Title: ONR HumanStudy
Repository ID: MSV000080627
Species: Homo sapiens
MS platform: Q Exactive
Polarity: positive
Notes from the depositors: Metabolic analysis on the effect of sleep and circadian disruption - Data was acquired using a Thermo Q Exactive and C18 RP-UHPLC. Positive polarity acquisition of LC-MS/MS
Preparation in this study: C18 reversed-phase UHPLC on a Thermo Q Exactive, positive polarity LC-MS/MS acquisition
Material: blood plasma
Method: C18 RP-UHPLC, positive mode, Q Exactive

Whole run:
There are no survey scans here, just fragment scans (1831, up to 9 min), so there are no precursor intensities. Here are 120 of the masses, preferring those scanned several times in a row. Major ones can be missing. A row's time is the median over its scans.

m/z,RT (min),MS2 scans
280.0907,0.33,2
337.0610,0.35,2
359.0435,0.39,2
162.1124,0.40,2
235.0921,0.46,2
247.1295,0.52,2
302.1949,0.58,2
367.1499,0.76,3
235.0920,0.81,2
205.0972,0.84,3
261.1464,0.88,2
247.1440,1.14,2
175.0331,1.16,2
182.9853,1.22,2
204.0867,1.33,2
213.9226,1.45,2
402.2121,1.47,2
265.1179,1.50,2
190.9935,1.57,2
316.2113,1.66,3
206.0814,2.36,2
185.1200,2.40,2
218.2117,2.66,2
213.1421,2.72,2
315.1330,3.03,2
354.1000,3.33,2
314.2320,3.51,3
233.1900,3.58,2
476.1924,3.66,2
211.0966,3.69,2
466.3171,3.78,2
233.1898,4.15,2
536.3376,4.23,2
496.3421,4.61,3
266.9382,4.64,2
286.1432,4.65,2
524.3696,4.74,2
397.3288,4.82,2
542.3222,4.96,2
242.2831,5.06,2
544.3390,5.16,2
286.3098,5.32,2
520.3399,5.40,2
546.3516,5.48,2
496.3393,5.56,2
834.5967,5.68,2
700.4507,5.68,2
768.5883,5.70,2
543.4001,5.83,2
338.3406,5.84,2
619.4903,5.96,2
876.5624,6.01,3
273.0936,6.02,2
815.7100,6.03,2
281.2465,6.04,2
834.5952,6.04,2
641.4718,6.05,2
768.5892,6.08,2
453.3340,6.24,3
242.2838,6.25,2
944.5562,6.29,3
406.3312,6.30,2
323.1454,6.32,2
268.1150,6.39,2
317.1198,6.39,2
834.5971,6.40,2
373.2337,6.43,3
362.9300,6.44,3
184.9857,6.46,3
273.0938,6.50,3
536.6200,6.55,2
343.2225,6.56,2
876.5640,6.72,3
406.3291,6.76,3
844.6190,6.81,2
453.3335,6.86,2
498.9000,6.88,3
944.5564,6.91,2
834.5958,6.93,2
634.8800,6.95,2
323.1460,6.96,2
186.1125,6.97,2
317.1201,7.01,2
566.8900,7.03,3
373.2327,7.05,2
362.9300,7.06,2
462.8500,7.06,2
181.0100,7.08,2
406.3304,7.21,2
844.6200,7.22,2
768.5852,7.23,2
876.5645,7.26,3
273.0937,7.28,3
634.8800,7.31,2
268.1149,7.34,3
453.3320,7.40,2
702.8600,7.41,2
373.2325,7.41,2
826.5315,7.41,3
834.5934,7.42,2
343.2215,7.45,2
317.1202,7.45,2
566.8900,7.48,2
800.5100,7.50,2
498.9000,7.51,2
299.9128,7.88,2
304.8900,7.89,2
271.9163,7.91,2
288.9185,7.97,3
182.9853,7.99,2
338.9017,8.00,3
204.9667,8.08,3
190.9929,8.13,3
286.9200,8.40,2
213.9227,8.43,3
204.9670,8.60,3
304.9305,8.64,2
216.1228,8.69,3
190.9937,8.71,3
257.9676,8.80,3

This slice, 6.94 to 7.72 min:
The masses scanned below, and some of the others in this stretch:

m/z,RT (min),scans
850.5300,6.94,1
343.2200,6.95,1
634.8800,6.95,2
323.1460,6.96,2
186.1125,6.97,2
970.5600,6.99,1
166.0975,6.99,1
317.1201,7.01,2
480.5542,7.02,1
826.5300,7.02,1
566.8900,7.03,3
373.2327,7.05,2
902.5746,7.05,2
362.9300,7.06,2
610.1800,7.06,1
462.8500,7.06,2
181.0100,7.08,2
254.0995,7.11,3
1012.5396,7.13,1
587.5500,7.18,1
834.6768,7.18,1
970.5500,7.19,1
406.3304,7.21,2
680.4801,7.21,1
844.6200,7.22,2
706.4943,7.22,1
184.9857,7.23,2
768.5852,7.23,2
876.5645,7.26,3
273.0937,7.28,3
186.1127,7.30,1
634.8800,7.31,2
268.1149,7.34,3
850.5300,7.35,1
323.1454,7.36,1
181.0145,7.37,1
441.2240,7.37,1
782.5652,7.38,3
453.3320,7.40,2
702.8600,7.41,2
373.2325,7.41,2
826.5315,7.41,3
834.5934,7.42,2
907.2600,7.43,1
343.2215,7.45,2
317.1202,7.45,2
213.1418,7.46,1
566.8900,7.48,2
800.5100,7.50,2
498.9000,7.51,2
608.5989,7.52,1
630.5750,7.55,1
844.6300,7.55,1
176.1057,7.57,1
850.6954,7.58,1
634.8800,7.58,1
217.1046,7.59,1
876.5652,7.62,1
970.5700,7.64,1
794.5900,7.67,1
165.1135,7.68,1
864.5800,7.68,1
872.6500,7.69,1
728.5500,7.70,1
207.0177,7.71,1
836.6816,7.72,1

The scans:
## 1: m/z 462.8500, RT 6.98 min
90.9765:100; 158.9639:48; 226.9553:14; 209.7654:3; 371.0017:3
Probably not a sample metabolite as such: salt cluster ion, C4H8O10Cl2Na6K+. Confidence 0.87.

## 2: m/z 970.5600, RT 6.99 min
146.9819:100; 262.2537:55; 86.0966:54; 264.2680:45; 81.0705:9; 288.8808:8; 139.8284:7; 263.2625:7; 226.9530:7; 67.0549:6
By mass alone: 86.0966 C5H12N+, 81.0705 C6H9+, 67.0549 C5H7+.

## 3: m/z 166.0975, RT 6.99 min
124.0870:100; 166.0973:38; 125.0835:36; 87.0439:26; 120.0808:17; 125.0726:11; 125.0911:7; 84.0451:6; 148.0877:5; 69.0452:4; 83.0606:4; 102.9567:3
Ion C8H12N3O+, likely [M+H]+ of C8H11N3O; structure open. Confidence 0.86.
Candidates for C8H11N3O [M+H]+, with the chance of each:
N-(2,5-dimethylpyrimidin-4-yl)acetamide, CC(=O)Nc1nc(C)ncc1C (in silico) 0.09
CC(=O)Nc1cnc(C)nc1C (in silico) 0.04
CC(=O)Nc1nc(C)cnc1C (in silico) 0.04
none of these 0.83
Peaks:
166.0973 = C8H12N3O+ precursor
148.0877 = C8H10N3+ (loss of H2O)
124.0870 = C6H10N3+ (loss of C2H2O)
84.0451 = C4H6NO+ (loss of C4H6N2)
69.0452 = C3H5N2+ (loss of C5H7NO)

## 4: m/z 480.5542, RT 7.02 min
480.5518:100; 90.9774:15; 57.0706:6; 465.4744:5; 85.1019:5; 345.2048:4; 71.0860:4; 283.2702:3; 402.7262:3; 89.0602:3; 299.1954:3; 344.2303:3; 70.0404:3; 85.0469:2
By mass alone: 89.0602 C4H9O2+, 85.1019 C6H13+, 71.0860 C5H11+, 57.0706 C4H9+.

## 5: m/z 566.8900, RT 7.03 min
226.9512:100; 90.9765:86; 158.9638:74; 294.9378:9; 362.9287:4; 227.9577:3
Likely salt cluster ion. Confidence 0.80.

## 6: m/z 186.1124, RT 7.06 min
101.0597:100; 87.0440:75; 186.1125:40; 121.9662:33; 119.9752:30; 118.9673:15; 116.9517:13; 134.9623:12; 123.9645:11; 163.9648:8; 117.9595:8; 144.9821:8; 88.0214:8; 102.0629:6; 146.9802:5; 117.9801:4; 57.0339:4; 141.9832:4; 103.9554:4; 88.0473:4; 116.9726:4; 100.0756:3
Tentative composition C9H16NO3+. Confidence 0.63.
Peaks:
186.1125 = C9H16NO3+ precursor
101.0597 = C5H9O2+ (loss of C4H7NO)
87.0440 = C4H7O2+ (loss of C5H9NO)

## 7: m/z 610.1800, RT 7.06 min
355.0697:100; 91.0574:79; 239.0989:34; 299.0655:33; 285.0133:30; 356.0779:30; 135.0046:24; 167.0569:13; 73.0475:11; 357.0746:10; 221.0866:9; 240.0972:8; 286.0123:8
Likely siloxane background ion. Confidence 0.95.

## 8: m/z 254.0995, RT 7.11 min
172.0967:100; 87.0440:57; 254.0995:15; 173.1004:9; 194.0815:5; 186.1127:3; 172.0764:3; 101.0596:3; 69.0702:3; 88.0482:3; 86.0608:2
[M+Na]+ of C10H17NO5; best candidate, uncertain: 2-[acetyl(2-acetyloxyethyl)amino]ethyl acetate, CC(=O)OCCN(CCOC(C)=O)C(C)=O. Confidence 0.65. Class: Carboxylic acids and derivatives.
Candidates for C10H17NO5 [M+Na]+, with the chance of each:
2-[acetyl(2-acetyloxyethyl)amino]ethyl acetate, CC(=O)OCCN(CCOC(C)=O)C(C)=O 0.65
none of these 0.35
Peaks:
254.0995 = C10H17NNaO5+ precursor
194.0815 = C10H12NO3+
172.0967 = C8H14NO3+ (loss of C2H3NaO2)
87.0440 = C4H7O2+ (loss of C6H10NNaO3)

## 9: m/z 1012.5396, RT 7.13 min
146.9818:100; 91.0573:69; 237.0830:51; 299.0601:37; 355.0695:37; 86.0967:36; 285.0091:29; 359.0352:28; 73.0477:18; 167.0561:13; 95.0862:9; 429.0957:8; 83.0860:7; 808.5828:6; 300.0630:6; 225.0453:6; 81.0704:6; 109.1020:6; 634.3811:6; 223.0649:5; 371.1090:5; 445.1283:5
By mass alone: 109.1020 C8H13+, 95.0862 C7H11+, 86.0967 C5H12N+, 83.0860 C6H11+, 81.0704 C6H9+.

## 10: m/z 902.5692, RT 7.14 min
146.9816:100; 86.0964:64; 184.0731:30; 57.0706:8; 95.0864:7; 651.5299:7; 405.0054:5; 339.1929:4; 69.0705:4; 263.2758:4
By mass alone: 95.0864 C7H11+, 86.0964 C5H12N+, 57.0706 C4H9+.

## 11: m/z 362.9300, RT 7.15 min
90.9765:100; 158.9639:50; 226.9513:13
Likely salt cluster ion. Confidence 0.97.

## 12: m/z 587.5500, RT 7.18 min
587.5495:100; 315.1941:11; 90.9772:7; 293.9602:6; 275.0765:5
The ion is C36H72N2NaO2+. Another ion of the same compound would help confirm this.

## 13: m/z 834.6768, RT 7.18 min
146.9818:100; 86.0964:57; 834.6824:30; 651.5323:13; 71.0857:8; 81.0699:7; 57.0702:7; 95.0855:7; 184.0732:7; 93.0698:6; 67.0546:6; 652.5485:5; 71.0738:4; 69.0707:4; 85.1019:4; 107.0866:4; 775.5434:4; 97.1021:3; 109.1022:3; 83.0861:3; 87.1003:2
Tentative composition C48H93NNaO8+. Another ion of the same compound would help confirm this. Some main peaks are unassigned, so the spectrum may be mixed.

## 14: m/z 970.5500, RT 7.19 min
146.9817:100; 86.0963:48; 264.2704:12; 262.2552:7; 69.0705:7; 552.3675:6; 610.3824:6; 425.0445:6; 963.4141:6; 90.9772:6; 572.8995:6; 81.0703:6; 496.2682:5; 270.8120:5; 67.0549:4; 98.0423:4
By mass alone: 86.0963 C5H12N+, 81.0703 C6H9+, 69.0705 C5H9+.

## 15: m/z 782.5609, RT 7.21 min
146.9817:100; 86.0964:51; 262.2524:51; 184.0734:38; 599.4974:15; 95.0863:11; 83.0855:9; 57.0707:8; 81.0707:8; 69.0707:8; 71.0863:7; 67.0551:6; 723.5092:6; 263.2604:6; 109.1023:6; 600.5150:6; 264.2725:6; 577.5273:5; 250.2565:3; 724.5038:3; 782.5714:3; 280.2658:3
Tentative composition C42H82NNaO8P+. This scan alone may not settle the call. Confidence 0.81.
Peaks:
782.5714 = C42H82NNaO8P+ precursor
262.2524 = C18H32N+
146.9817 = C2H5NaO4P+
95.0863 = C7H11+
86.0964 = C5H12N+
83.0855 = C6H11+
81.0707 = C6H9+
71.0863 = C5H11+
69.0707 = C5H9+
67.0551 = C5H7+
57.0707 = C4H9+

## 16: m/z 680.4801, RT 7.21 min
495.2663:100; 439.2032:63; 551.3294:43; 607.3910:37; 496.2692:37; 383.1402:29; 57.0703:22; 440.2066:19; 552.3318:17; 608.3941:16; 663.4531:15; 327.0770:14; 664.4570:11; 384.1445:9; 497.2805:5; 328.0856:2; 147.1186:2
[M+NH4]+ of C42H63O4P, probably Tris(2,4-di-tert-butylphenyl)phosphate, CC(C)(C)c1ccc(OP(=O)(Oc2ccc(C(C)(C)C)cc2C(C)(C)C)Oc2ccc(C(C)(C)C)cc2C(C)(C)C)c(C(C)(C)C)c1. Confidence 0.86. Class: Organic phosphoric acids and derivatives.
Candidates for C42H63O4P [M+NH4]+, with the chance of each:
Tris(2,4-di-tert-butylphenyl)phosphate, CC(C)(C)c1ccc(OP(=O)(Oc2ccc(C(C)(C)C)cc2C(C)(C)C)Oc2ccc(C(C)(C)C)cc2C(C)(C)C)c(C(C)(C)C)c1 0.86
none of these 0.14
Peaks:
663.4531 = C42H64O4P+ (loss of NH3)
607.3910 = C38H56O4P+ (loss of C4H11N)
551.3294 = C34H48O4P+ (loss of C8H19N)
497.2805 = C30H42O4P+ (loss of C12H25N)
495.2663 = C30H40O4P+ (loss of C12H27N)
439.2032 = C26H32O4P+
383.1402 = C22H24O4P+
327.0770 = C18H16O4P+
57.0703 = C4H9+

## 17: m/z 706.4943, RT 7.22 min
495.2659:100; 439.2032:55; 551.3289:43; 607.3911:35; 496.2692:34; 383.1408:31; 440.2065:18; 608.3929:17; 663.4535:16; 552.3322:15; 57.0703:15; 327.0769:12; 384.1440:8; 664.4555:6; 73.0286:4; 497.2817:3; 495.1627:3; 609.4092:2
By mass alone: 57.0703 C4H9+. Tentative formulas, best first: C37H74NO7P2+ 0.23.

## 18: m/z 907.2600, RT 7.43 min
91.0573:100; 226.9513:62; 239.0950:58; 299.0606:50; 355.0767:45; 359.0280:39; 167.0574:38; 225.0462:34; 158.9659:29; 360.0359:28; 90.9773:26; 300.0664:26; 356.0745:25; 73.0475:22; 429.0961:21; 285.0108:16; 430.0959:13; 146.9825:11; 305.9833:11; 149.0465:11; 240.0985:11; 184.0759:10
No annotation.

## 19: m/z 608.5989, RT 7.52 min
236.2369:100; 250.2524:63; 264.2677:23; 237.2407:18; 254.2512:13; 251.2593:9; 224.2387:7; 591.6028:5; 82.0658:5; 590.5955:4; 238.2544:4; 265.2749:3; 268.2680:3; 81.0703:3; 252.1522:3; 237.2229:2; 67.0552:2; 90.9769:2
A weak lead: Cer 39:1;O2, C39H77NO3, [M+H]+. Confidence 0.65.
Peaks:
264.2677 = C18H34N+
250.2524 = C17H32N+
236.2369 = C16H30N+
224.2387 = C15H30N+
82.0658 = C5H8N+

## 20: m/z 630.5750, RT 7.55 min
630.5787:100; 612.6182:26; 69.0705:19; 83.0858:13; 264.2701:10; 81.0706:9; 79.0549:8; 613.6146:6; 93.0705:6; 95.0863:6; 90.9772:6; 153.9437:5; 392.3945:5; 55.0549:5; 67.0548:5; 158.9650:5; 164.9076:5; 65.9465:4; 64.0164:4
Tentative composition C39H77NNaO3+. Another ion of the same compound would help confirm this. Confidence 0.82.
Peaks:
630.5787 = C39H77NNaO3+ precursor
264.2701 = C18H34N+
95.0863 = C7H11+
93.0705 = C7H9+
83.0858 = C6H11+
81.0706 = C6H9+
79.0549 = C6H7+
69.0705 = C5H9+
67.0548 = C5H7+
64.0164 = C2H3NNa+
55.0549 = C4H7+

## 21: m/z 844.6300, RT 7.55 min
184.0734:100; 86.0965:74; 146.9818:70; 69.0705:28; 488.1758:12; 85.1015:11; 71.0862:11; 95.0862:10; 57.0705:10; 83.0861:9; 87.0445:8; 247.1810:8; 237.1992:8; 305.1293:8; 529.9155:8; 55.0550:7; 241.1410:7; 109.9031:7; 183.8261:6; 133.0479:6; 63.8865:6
By mass alone: 95.0862 C7H11+, 87.0445 C4H7O2+, 86.0965 C5H12N+, 85.1015 C6H13+, 83.0861 C6H11+, 71.0862 C5H11+, 69.0705 C5H9+, 57.0705 C4H9+, 55.0550 C4H7+.

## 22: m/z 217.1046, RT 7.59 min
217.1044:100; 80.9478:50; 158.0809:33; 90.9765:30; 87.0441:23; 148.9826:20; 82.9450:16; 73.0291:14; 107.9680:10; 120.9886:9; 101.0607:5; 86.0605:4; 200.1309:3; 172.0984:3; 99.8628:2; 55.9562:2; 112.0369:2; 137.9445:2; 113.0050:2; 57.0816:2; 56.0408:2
Likely inorganic or metal-containing ion. This scan alone may not settle the call. Confidence 0.75.

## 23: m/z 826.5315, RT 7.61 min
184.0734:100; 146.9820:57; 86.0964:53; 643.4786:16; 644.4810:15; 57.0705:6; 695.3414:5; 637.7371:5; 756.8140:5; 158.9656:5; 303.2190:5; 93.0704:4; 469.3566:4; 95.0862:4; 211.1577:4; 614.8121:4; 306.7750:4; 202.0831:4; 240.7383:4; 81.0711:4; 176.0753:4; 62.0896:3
By mass alone: 86.0964 C5H12N+, 57.0705 C4H9+.

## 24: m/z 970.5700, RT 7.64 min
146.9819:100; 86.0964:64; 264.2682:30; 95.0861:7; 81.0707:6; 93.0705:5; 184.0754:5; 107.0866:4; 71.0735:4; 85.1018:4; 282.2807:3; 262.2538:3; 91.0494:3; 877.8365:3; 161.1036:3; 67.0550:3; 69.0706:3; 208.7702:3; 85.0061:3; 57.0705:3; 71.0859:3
By mass alone: 95.0861 C7H11+, 86.0964 C5H12N+, 81.0707 C6H9+.

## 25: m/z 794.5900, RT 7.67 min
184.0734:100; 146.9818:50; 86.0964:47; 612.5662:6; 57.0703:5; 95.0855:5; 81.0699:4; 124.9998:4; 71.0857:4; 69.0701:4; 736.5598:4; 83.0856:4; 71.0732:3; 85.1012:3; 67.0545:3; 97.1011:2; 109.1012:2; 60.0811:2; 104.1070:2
A weak lead: PC O-34:1;O3, C42H84NO10P, [M+H]+. Confidence 0.65.
Peaks:
184.0734 = C5H15NO4P+
95.0855 = C7H11+
86.0964 = C5H12N+
81.0699 = C6H9+
57.0703 = C4H9+

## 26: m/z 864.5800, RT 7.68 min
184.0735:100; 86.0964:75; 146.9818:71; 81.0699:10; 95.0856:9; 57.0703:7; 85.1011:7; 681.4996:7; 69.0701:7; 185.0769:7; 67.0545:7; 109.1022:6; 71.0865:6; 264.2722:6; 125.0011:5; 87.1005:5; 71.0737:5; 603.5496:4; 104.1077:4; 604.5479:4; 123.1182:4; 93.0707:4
By mass alone: 95.0856 C7H11+, 86.0964 C5H12N+, 85.1011 C6H13+, 81.0699 C6H9+, 71.0865 C5H11+, 69.0701 C5H9+, 67.0545 C5H7+, 57.0703 C4H9+.

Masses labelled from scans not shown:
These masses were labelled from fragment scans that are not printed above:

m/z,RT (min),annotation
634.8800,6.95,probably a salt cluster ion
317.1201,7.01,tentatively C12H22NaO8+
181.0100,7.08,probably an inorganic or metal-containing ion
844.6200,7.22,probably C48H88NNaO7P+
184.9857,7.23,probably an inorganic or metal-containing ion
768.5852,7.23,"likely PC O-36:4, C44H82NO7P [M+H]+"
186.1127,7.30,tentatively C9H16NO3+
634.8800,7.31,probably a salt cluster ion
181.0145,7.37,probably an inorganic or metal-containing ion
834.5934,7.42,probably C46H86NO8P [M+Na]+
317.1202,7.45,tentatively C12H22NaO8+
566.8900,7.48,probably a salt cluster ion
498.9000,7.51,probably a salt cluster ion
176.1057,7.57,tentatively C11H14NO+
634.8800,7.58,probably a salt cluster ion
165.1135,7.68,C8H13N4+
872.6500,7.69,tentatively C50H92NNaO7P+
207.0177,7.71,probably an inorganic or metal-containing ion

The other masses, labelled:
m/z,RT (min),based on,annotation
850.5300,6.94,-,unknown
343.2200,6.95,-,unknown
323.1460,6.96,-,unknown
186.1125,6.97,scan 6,tentatively C9H16NO3+
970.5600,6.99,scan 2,unknown
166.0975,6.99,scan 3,probably C8H11N3O [M+H]+
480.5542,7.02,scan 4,unknown
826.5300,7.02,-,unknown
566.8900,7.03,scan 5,probably a salt cluster ion
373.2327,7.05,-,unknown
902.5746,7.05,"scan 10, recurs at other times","unknown (perhaps background, or a peak's tail)"
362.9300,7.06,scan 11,probably a salt cluster ion
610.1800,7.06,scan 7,probably a siloxane background ion
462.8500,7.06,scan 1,probably a salt cluster ion
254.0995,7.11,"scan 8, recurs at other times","tentatively 2-[acetyl(2-acetyloxyethyl)amino]ethyl acetate, C10H17NO5 [M+Na]+, usually a lab contaminant (perhaps background, or a peak's tail)"
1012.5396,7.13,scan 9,unknown
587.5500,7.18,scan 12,probably C36H72N2NaO2+
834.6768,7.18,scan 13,tentatively C48H93NNaO8+ (the spectrum may be mixed)
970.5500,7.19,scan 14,unknown
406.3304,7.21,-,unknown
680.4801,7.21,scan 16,"likely Tris(2,4-di-tert-butylphenyl)phosphate, C42H63O4P [M+NH4]+, usually a lab contaminant"
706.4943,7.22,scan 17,unknown
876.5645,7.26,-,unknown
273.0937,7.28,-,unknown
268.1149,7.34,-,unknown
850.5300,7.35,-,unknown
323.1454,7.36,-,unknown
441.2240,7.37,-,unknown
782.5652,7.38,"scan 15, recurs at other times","tentatively C42H82NNaO8P+ (perhaps background, or a peak's tail)"
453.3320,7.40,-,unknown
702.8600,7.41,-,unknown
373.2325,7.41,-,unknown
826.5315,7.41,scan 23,unknown
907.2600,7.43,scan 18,unknown
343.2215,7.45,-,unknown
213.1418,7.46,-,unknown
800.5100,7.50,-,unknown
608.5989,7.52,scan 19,"tentatively Cer 39:1;O2, C39H77NO3 [M+H]+"
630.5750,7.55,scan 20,tentatively C39H77NNaO3+
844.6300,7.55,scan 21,unknown
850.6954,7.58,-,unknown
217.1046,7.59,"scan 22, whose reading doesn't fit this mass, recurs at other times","unknown (perhaps background, or a peak's tail)"
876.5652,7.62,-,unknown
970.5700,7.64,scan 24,unknown
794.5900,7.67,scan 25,"tentatively PC O-34:1;O3, C42H84NO10P [M+H]+"
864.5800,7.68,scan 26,unknown
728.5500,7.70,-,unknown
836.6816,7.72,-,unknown